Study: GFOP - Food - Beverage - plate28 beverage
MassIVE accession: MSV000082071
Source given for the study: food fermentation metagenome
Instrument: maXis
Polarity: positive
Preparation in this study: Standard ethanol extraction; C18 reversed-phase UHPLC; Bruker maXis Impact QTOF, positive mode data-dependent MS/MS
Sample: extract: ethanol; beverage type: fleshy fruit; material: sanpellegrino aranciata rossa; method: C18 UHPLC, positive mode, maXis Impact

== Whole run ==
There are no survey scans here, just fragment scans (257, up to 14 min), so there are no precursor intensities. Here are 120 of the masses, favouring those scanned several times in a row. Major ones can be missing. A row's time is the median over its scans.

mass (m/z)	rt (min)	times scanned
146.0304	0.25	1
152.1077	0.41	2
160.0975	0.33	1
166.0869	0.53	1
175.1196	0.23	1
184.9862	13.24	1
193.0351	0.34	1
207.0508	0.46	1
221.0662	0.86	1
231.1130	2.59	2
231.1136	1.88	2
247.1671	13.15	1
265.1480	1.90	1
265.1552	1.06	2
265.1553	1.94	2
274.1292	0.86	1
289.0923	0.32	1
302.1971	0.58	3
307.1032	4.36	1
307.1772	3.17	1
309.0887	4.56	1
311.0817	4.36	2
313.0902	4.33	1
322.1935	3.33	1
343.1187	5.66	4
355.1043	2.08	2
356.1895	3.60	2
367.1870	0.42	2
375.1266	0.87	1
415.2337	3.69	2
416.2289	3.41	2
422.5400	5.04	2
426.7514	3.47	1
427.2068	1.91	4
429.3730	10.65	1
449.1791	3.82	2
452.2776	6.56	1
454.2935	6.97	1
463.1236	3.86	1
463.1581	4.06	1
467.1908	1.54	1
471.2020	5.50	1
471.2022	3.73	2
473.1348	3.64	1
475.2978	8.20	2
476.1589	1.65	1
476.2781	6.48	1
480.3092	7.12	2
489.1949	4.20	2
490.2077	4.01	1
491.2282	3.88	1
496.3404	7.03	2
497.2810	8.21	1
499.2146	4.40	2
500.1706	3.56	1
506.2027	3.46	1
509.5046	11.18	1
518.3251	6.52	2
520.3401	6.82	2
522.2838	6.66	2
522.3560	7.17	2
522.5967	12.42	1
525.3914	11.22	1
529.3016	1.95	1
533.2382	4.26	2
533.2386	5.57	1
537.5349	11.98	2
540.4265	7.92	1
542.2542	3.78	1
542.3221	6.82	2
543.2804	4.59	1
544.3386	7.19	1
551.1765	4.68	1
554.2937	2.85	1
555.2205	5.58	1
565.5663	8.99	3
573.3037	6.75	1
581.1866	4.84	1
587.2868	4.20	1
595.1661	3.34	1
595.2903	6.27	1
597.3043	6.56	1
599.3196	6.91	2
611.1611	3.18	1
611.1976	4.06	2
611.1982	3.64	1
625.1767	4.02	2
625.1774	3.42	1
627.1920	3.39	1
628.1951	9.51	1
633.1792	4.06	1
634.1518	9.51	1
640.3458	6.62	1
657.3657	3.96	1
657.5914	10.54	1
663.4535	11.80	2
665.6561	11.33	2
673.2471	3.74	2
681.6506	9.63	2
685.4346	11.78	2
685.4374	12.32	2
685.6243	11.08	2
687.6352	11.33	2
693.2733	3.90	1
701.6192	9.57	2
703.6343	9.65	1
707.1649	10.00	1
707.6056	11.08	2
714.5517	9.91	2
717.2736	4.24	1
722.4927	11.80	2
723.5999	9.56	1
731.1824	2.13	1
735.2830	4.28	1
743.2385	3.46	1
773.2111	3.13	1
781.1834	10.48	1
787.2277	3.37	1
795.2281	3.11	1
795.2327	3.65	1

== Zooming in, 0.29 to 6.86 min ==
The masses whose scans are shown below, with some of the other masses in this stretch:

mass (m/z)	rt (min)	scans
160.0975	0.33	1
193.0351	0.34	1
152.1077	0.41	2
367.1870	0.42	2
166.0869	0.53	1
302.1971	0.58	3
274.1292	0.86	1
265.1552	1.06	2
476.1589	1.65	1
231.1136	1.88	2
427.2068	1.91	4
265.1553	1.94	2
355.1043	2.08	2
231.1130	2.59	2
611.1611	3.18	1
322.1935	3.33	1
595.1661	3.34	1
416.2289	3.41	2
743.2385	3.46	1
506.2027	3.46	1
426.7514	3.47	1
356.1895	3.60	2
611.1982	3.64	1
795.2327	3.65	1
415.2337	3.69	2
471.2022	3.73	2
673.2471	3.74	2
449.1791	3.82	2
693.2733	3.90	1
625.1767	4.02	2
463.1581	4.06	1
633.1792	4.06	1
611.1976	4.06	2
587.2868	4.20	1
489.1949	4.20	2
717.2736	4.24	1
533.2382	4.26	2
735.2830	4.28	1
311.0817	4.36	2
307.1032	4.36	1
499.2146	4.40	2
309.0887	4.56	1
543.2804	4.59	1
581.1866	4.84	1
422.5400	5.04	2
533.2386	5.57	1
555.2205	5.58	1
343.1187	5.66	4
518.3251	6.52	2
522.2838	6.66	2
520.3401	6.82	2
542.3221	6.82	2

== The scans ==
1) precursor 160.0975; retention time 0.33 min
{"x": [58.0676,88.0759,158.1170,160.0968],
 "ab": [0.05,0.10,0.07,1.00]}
Ion C7H14NO3+, likely [M+H]+ of C7H13NO3; structure open.

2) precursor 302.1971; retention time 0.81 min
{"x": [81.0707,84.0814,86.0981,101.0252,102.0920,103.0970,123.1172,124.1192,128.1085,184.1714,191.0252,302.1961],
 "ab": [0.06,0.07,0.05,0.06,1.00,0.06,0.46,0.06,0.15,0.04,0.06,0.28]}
[M+H]+ of C15H27NO5; best candidate, uncertain: CC1(C)CC(OC(=O)CCC(=O)O)CC(C)(C)N1CCO.
Ranked candidates for C15H27NO5 [M+H]+:
0.65 CC1(C)CC(OC(=O)CCC(=O)O)CC(C)(C)N1CCO
0.05 CC1(C)CC(O)CC(C)(C)N1CCOC(=O)CCC(=O)O
0.04 CCON1C(C)(C)CC(OC(=O)CCC(=O)O)CC1(C)C
0.03 CC(O)N1C(C)(C)CC(OC(=O)CCC(=O)O)CC1(C)C
0.23 not listed
Peak formulas, by exact mass:
81.0707 C6H9+
84.0814 C5H10N+
102.0920 C5H12NO+
123.1172 C9H15+
128.1085 C7H14NO+
302.1961 C15H28NO5+ (precursor)

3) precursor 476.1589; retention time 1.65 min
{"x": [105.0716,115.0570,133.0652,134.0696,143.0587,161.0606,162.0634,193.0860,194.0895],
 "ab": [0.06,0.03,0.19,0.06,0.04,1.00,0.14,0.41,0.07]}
Ion formula probably C20H30NO10S+.
Peak formulas, by exact mass:
133.0652 C9H9O+
161.0606 C10H9O2+
193.0860 C11H13O3+

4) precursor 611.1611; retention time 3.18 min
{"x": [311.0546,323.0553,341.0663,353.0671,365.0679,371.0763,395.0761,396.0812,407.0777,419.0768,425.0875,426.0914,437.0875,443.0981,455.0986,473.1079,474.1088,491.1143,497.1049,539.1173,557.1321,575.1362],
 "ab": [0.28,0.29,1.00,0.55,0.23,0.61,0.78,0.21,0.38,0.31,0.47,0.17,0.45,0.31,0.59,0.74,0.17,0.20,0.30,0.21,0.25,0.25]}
The ion is C27H31O16+.

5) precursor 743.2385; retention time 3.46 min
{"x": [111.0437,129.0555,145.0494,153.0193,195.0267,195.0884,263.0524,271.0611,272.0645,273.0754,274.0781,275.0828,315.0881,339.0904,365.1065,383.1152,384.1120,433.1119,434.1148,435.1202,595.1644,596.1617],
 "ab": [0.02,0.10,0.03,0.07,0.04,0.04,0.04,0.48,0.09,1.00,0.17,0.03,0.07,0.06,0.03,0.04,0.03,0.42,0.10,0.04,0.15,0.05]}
Ion C33H43O19+, likely [M+H]+ of C33H42O19; structure open. Likely class: Flavonoids.
Ranked candidates for C33H42O19 [M+H]+:
0.08 CC1OC(OCC2OC(Oc3cc(O)c4c(c3)OC(c3ccc(OC5OC(CO)C(O)C(O)C5O)cc3)CC4=O)C(O)C(O)C2O)C(O)C(O)C1O
0.08 CC1OC(OC2C(Oc3cc(O)c4c(c3)OC(c3ccc(O)cc3)CC4=O)OC(COC3OC(CO)C(O)C(O)C3O)C(O)C2O)C(O)C(O)C1O (in silico)
0.06 CC1OC(OC2C(Oc3cc(O)c4c(c3)OC(c3ccc(O)cc3)CC4=O)OC(CO)C(O)C2O)C(O)C(O)C1OC1OC(CO)C(O)C(O)C1O
0.04 CC1OC(OC2C(Oc3cc(O)c4c(c3)OC(c3ccc(OC5OC(CO)C(O)C(O)C5O)cc3)CC4=O)OC(CO)C(O)C2O)C(O)C(O)C1O
0.74 not listed
Peak formulas, by exact mass:
129.0555 C6H9O3+
153.0193 C7H5O4+
271.0611 C15H11O5+
273.0754 C15H13O5+
315.0881 C17H15O6+

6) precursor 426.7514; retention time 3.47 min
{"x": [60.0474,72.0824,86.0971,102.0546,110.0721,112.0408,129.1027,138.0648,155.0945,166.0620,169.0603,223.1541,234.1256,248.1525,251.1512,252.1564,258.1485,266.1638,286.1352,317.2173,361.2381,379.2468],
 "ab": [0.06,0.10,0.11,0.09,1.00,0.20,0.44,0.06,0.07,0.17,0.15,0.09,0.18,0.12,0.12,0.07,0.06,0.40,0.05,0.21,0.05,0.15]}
By mass alone: 129.1027 C6H13N2O+, 102.0546 C4H8NO2+, 86.0971 C5H12N+. No confident formula. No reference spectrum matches.

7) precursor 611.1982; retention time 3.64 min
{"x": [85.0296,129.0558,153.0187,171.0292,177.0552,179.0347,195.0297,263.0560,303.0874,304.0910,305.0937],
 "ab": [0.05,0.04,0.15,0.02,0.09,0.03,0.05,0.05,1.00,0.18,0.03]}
[M+H]+ of C28H34O15; a weak lead is Hesperidin, COc1ccc(C2CC(=O)c3c(O)cc(OC4OC(COC5OC(C)C(O)C(O)C5O)C(O)C(O)C4O)cc3O2)cc1O or something close to it. Likely class: Flavonoids.
Peak formulas, by exact mass:
85.0296 C4H5O2+
153.0187 C7H5O4+
177.0552 C10H9O3+
195.0297 C9H7O5+
263.0560 C13H11O6+
303.0874 C16H15O6+

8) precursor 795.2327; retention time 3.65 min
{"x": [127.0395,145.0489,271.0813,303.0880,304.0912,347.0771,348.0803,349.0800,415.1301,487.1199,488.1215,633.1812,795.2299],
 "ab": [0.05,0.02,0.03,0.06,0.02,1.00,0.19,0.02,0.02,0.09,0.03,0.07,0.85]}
Ion formula probably C34H44NaO20+.
Peak formulas, by exact mass:
127.0395 C6H7O3+
303.0880 C16H15O6+
347.0771 C17H15O8+
633.1812 C28H34NaO15+
795.2299 C34H44NaO20+ (precursor)

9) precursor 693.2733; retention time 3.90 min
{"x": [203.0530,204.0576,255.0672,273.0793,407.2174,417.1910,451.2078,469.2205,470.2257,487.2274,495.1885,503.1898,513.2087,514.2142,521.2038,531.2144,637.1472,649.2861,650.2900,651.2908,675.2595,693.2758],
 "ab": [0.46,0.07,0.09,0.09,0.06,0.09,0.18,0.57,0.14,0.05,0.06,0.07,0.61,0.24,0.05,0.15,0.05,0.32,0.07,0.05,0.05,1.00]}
Mass differences fit CO2 to 649.2861, C6H12O6 to 513.2087. No confident formula. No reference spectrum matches.

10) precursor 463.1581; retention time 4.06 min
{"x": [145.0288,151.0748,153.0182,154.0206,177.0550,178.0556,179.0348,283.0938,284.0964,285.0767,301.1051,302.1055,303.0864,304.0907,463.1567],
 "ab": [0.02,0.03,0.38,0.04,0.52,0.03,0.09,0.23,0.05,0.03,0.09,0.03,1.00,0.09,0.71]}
Mass differences fit C6H12O6 to 283.0938. No confident formula. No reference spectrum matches.

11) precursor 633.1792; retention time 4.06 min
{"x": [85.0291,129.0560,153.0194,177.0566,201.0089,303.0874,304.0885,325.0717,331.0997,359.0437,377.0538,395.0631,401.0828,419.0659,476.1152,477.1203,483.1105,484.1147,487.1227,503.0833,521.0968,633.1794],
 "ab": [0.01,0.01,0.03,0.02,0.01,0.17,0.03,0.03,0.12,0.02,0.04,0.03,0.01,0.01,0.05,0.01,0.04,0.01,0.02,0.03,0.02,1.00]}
Likely Neohesperidin, COc1ccc(C2CC(=O)c3c(O)cc(OC4OC(CO)C(O)C(O)C4OC4OC(C)C(O)C(O)C4O)cc3O2)cc1O or a close isomer (C28H34O15, [M+Na]+). Likely class: Flavonoids.
Ranked candidates for C28H34O15 [M+Na]+:
0.10 Neohesperidin, COc1ccc(C2CC(=O)c3c(O)cc(OC4OC(CO)C(O)C(O)C4OC4OC(C)C(O)C(O)C4O)cc3O2)cc1O
0.06 Hesperidin, COc1ccc(C2CC(=O)c3c(O)cc(OC4OC(COC5OC(C)C(O)C(O)C5O)C(O)C(O)C4O)cc3O2)cc1O
0.06 COc1cc(C2CC(=O)c3c(O)cc(OC4OC(CO)C(O)C(O)C4OC4OC(C)C(O)C(O)C4O)cc3O2)ccc1O
0.06 COc1ccc(C=CC(=O)c2c(O)cc(OC3OC(CO)C(O)C(O)C3OC3OC(C)C(O)C(O)C3O)cc2O)cc1O
0.04 Clematin, COc1cc(C2CC(=O)c3c(O)cc(OC4OC(COC5OC(C)C(O)C(O)C5O)C(O)C(O)C4O)cc3O2)ccc1O
0.68 not listed
Peak formulas, by exact mass:
85.0291 C4H5O2+
129.0560 C6H9O3+
153.0194 C7H5O4+
303.0874 C16H15O6+
325.0717 C18H13O6+
331.0997 C12H20NaO9+
359.0437 C8H16NaO14+
395.0631 C17H15O11+
476.1152 C17H25NaO14+•
483.1105 C19H24NaO13+
487.1227 C22H24NaO11+
503.0833 C21H20NaO13+
521.0968 C23H21O14+
633.1794 C28H34NaO15+ (precursor)

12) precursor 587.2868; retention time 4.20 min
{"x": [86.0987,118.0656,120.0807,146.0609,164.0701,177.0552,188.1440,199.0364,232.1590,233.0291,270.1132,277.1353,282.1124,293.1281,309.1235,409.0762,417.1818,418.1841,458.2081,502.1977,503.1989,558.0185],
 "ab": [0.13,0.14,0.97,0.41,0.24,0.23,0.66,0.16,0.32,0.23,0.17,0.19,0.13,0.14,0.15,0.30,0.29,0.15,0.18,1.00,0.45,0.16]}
Ion C33H39N4O6+, likely [M+H]+ of C33H38N4O6; structure open. Likely class: Carboxylic acids and derivatives.
Peak formulas, by exact mass:
118.0656 C8H8N+
120.0807 C8H10N+
146.0609 C9H8NO+
164.0701 C7H8N4O+•
177.0552 C10H9O3+
188.1440 C13H18N+
199.0364 C7H7N2O5+
232.1590 C14H20N2O+•
270.1132 C16H16NO3+
277.1353 C18H17N2O+
293.1281 C18H17N2O2+
309.1235 C18H17N2O3+
417.1818 C25H25N2O4+
418.1841 C20H26N4O6+•
458.2081 C27H28N3O4+
502.1977 C28H28N3O6+ (C5H11N lost)

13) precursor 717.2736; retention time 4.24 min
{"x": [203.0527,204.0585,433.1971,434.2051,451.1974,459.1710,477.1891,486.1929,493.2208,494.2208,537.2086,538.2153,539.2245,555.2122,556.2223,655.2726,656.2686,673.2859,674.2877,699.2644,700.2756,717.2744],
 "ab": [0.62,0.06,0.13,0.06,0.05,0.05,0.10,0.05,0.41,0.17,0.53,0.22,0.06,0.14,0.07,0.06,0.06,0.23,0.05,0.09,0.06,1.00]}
Ion C34H46NaO15+, likely [M+Na]+ of C34H46O15; structure open.
Ranked candidates for C34H46O15 [M+Na]+:
0.27 Nomilin glucoside, CC(=O)OC1CC(=O)OC(C)(C)C2CC(=O)C3(C)C(CCC(C)(C(OC4OC(CO)C(O)C(O)C4O)c4ccoc4)C34OC4C(=O)O)C12C
0.73 not listed
Peak formulas, by exact mass:
203.0527 C6H12NaO6+
477.1891 C26H30NaO7+
493.2208 C27H34NaO7+
539.2245 C28H36NaO9+
555.2122 C26H35O13+
655.2726 C33H44NaO12+ (CH2O3 lost)
673.2859 C33H46NaO13+ (CO2 lost)
699.2644 C34H44NaO14+ (H2O lost)
717.2744 C34H46NaO15+ (precursor)

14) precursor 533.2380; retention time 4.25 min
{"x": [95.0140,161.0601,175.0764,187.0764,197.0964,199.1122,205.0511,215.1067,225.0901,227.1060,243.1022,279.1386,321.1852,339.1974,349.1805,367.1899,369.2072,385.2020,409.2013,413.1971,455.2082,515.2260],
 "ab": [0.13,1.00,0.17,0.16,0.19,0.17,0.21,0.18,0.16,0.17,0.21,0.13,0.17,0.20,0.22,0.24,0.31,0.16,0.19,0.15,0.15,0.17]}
[M+H]+ of C28H36O10; a weak lead is Nomilinic acid, CC(=O)OC(CC(=O)O)C1(C)C(C(C)(C)O)CC(=O)C2(C)C1CCC1(C)C(c3ccoc3)OC(=O)C3OC312 or something close to it.
Ranked candidates for C28H36O10 [M+H]+:
0.39 Nomilinic acid, CC(=O)OC(CC(=O)O)C1(C)C(C(C)(C)O)CC(=O)C2(C)C1CCC1(C)C(c3ccoc3)OC(=O)C3OC312
0.06 CC(=O)OC(C)(C)C1C(=O)CC2(C)C(CCC3(C)C(c4ccoc4)OC(=O)C4OC432)C1(C)C(O)CC(=O)O
0.05 CC(=O)OC1CC2C(C)(C)OC(=O)CC(O)C2(C)C2C(O)CC3(C)C(c4ccoc4)OC(=O)C4OC43C12C
0.50 not listed
Peak formulas, by exact mass:
95.0140 C5H3O2+
161.0601 C10H9O2+
175.0764 C11H11O2+
187.0764 C12H11O2+
197.0964 C14H13O+
199.1122 C14H15O+
205.0511 C11H9O4+
215.1067 C14H15O2+
243.1022 C15H15O3+
279.1386 C19H19O2+
321.1852 C22H25O2+
339.1974 C22H27O3+
349.1805 C23H25O3+
367.1899 C23H27O4+
369.2072 C23H29O4+
385.2020 C23H29O5+
409.2013 C25H29O5+
413.1971 C24H29O6+
455.2082 C26H31O7+ (C2H6O3 lost)

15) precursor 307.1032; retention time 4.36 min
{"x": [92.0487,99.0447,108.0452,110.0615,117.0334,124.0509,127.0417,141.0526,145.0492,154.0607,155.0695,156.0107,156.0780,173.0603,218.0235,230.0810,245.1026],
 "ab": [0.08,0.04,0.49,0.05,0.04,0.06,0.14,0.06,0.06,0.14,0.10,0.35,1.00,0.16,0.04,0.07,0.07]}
By mass alone: 124.0509 C5H6N3O+, 108.0452 C6H6NO+. No confident formula. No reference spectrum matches.

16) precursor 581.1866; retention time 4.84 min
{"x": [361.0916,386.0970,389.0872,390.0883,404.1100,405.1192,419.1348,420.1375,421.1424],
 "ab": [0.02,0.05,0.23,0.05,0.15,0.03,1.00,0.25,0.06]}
[M+H]+ of C27H32O14; a weak lead is COc1ccc(-c2oc3c(OC)c(OC)c(OC)c(OC)c3c(=O)c2OC2OC(CO)C(O)C(O)C2O)cc1OC or something close to it. Likely class: Flavonoids.
Ranked candidates for C27H32O14 [M+H]+:
0.12 COc1ccc(-c2oc3c(OC)c(OC)c(OC)c(OC)c3c(=O)c2OC2OC(CO)C(O)C(O)C2O)cc1OC
0.88 not listed
Peak formulas, by exact mass:
389.0872 C19H17O9+
404.1100 C20H20O9+•
419.1348 C21H23O9+

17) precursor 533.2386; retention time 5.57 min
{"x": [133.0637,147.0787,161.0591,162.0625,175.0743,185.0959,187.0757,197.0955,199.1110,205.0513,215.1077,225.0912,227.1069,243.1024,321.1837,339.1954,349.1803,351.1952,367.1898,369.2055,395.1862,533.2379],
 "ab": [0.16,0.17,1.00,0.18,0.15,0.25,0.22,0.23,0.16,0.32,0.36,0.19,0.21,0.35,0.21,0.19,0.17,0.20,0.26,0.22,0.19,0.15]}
The ion is C28H37O10+.

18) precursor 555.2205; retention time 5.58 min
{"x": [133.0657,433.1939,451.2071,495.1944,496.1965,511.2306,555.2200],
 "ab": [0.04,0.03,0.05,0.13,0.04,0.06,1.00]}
The ion is C28H36NaO10+. Another ion of the same compound would help confirm this.

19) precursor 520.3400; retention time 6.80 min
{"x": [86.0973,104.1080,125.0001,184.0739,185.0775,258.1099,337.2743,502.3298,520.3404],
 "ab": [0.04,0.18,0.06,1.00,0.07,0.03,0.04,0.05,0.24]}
LPC 18:2, C26H50NO7P, [M+H]+; lysophosphatidylcholine by its class-specific fragments.
Peak formulas, by exact mass:
104.1080 C5H14NO+
125.0001 C2H6O4P+
184.0739 C5H15NO4P+
502.3298 C26H49NO6P+ (H2O lost)
520.3404 C26H51NO7P+ (precursor)

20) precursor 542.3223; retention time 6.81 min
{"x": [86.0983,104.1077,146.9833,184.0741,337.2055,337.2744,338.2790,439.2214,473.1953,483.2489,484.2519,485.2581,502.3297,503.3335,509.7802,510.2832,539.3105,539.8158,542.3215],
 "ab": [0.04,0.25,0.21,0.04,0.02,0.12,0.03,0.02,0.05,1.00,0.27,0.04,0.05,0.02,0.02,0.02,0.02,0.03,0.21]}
Comes out with scan 19, and the two masses fit one molecule, C26H50NO7P, as [M+H]+ there and [M+Na]+ here. Probably LPC 18:2, C26H50NO7P, as [M+Na]+. Another ion of the same compound would help confirm this.
Peak formulas, by exact mass:
104.1077 C5H14NO+
146.9833 C2H5NaO4P+
483.2489 C23H41NaO7P+ (C3H9N lost)
542.3215 C26H50NNaO7P+ (precursor)

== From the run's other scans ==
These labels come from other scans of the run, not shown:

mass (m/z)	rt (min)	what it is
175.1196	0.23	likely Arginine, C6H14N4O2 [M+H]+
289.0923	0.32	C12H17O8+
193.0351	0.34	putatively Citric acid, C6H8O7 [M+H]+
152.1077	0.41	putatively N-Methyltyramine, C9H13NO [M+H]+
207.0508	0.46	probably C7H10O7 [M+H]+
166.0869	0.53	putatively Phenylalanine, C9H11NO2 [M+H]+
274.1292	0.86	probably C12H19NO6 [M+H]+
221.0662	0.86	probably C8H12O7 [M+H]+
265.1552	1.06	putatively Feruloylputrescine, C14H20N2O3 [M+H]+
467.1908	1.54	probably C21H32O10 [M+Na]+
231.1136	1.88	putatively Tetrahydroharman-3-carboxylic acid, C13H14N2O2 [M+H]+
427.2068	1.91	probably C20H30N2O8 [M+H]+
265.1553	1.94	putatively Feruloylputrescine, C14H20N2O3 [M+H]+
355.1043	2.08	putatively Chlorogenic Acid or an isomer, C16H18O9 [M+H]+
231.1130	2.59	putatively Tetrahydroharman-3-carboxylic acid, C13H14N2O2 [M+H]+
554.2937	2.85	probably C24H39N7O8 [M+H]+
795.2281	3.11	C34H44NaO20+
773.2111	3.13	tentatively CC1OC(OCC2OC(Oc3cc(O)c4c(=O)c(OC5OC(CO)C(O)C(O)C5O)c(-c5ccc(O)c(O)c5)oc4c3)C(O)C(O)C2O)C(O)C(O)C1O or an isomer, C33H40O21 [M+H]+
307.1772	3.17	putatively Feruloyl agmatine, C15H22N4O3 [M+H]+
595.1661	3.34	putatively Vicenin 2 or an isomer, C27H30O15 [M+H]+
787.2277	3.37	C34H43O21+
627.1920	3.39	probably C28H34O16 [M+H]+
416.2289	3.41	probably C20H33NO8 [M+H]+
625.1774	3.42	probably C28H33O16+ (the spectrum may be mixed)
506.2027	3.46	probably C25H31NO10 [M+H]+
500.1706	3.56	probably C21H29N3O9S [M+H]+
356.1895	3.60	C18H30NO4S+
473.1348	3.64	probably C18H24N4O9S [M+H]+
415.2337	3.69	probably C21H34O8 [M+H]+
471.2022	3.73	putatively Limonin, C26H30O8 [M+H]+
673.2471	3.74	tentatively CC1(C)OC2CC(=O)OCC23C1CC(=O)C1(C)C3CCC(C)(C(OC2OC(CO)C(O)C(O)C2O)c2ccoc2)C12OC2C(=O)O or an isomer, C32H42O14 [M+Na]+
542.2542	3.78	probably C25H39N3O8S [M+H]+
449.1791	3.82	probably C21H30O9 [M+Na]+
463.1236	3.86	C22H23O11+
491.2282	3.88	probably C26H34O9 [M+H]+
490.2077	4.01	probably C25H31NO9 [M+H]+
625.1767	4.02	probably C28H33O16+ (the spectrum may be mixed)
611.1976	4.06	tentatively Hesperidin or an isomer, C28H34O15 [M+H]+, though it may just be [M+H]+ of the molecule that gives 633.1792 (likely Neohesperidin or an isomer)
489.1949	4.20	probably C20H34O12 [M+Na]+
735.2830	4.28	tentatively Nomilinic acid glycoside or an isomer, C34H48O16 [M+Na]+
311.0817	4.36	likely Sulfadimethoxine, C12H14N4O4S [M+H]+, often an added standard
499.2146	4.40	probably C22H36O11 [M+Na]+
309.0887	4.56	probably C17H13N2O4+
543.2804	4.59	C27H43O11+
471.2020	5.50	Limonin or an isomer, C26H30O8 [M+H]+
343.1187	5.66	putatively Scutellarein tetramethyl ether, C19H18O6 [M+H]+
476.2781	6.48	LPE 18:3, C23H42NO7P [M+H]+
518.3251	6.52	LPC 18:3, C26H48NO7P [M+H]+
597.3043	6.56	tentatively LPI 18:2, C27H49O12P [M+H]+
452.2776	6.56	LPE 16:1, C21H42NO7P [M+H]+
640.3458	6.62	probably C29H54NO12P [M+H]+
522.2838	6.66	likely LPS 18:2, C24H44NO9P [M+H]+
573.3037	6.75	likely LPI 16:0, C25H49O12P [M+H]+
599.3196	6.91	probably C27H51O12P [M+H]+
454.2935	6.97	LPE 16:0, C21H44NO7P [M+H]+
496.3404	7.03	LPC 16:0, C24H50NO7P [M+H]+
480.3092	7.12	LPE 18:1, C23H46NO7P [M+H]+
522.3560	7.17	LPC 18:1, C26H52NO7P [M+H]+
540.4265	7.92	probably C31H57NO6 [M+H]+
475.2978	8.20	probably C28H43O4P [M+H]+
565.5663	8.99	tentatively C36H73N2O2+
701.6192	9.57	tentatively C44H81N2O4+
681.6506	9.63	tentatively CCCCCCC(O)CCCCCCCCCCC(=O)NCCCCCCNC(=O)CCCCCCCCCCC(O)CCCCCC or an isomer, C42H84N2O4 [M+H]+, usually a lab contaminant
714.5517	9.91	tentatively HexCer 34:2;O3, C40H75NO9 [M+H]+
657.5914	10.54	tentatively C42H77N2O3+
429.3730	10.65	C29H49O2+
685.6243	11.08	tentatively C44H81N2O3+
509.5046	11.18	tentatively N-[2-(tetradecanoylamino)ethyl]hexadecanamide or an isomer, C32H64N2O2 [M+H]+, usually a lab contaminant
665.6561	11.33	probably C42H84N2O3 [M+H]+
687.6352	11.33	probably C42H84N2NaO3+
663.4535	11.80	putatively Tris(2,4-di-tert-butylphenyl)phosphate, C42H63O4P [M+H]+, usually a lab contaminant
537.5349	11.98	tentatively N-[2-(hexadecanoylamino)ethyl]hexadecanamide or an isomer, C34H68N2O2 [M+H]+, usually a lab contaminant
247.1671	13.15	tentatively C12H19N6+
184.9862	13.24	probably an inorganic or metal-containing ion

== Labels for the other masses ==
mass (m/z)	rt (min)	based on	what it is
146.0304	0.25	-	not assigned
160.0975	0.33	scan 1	probably C7H13NO3 [M+H]+
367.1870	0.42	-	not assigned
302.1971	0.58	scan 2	tentatively CC1(C)CC(OC(=O)CCC(=O)O)CC(C)(C)N1CCO, C15H27NO5 [M+H]+, usually a lab contaminant
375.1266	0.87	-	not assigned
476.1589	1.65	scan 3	tentatively C20H30NO10S+
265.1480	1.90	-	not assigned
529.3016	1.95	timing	probably [2M+H]+ of the molecule that gives 265.1553 (putatively Feruloylputrescine)
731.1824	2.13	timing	probably [2M+Na]+ of the molecule that gives 355.1043 (putatively Chlorogenic Acid or an isomer)
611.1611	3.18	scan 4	probably C27H31O16+
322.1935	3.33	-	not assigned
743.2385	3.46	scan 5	probably C33H42O19 [M+H]+
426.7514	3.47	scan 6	not assigned
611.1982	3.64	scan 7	tentatively Hesperidin or an isomer, C28H34O15 [M+H]+
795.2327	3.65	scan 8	tentatively C34H44NaO20+
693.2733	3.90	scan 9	not assigned
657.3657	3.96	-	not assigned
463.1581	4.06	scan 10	not assigned
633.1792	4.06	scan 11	likely Neohesperidin or an isomer, C28H34O15 [M+Na]+
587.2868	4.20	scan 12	probably C33H38N4O6 [M+H]+
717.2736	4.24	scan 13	probably C34H46O15 [M+Na]+
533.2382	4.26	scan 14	tentatively Nomilinic acid or an isomer, C28H36O10 [M+H]+
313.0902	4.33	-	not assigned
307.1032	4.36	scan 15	not assigned
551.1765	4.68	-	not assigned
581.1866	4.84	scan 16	tentatively COc1ccc(-c2oc3c(OC)c(OC)c(OC)c(OC)c3c(=O)c2OC2OC(CO)C(O)C(O)C2O)cc1OC or an isomer, C27H32O14 [M+H]+
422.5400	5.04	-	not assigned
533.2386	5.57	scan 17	probably C28H37O10+
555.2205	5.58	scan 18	probably C28H36NaO10+
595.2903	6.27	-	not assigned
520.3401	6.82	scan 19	LPC 18:2, C26H50NO7P [M+H]+
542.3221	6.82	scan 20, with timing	probably [M+Na]+ of the molecule that gives 520.3401 (LPC 18:2)
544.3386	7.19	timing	probably [M+Na]+ of the molecule that gives 522.3560 (LPC 18:1)
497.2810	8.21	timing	probably [M+Na]+ of the molecule that gives 475.2978 (C28H43O4P)
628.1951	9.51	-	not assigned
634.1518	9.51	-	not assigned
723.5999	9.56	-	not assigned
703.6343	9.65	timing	probably [M+Na]+ of the molecule that gives 681.6506 (C42H84N2O4), usually a lab contaminant
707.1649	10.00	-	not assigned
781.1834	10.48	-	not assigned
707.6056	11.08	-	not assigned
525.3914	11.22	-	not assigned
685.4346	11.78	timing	probably [M+Na]+ of the molecule that gives 663.4535 (putatively Tris(2,4-di-tert-butylphenyl)phosphate), usually a lab contaminant
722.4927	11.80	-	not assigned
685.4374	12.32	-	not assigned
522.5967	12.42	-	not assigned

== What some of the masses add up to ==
- At 1.94 min, 2 masses probably come from one molecule, putatively Feruloylputrescine (C14H20N2O3): 265.1553 [M+H]+ and 529.3016 [2M+H]+.
- At 2.08 min, 2 masses probably come from one molecule, putatively Chlorogenic Acid or an isomer (C16H18O9): 355.1043 [M+H]+ and 731.1824 [2M+Na]+.
- At 6.82 min, 2 masses probably come from one molecule, LPC 18:2 (C26H50NO7P): 520.3401 [M+H]+ and 542.3221 [M+Na]+.
- At 7.17 min, 2 masses probably come from one molecule, LPC 18:1 (C26H52NO7P): 522.3560 [M+H]+ and 544.3386 [M+Na]+.
- At 8.20 min, 2 masses probably come from one molecule, C28H43O4P: 475.2978 [M+H]+ and 497.2810 [M+Na]+.
- At 9.63 min, 2 masses probably come from one molecule, tentatively CCCCCCC(O)CCCCCCCCCCC(=O)NCCCCCCNC(=O)CCCCCCCCCCC(O)CCCCCC or an isomer (C42H84N2O4), usually a lab contaminant: 681.6506 [M+H]+ and 703.6343 [M+Na]+.
- At 11.80 min, 2 masses probably come from one molecule, putatively Tris(2,4-di-tert-butylphenyl)phosphate (C42H63O4P), usually a lab contaminant: 663.4535 [M+H]+ and 685.4346 [M+Na]+.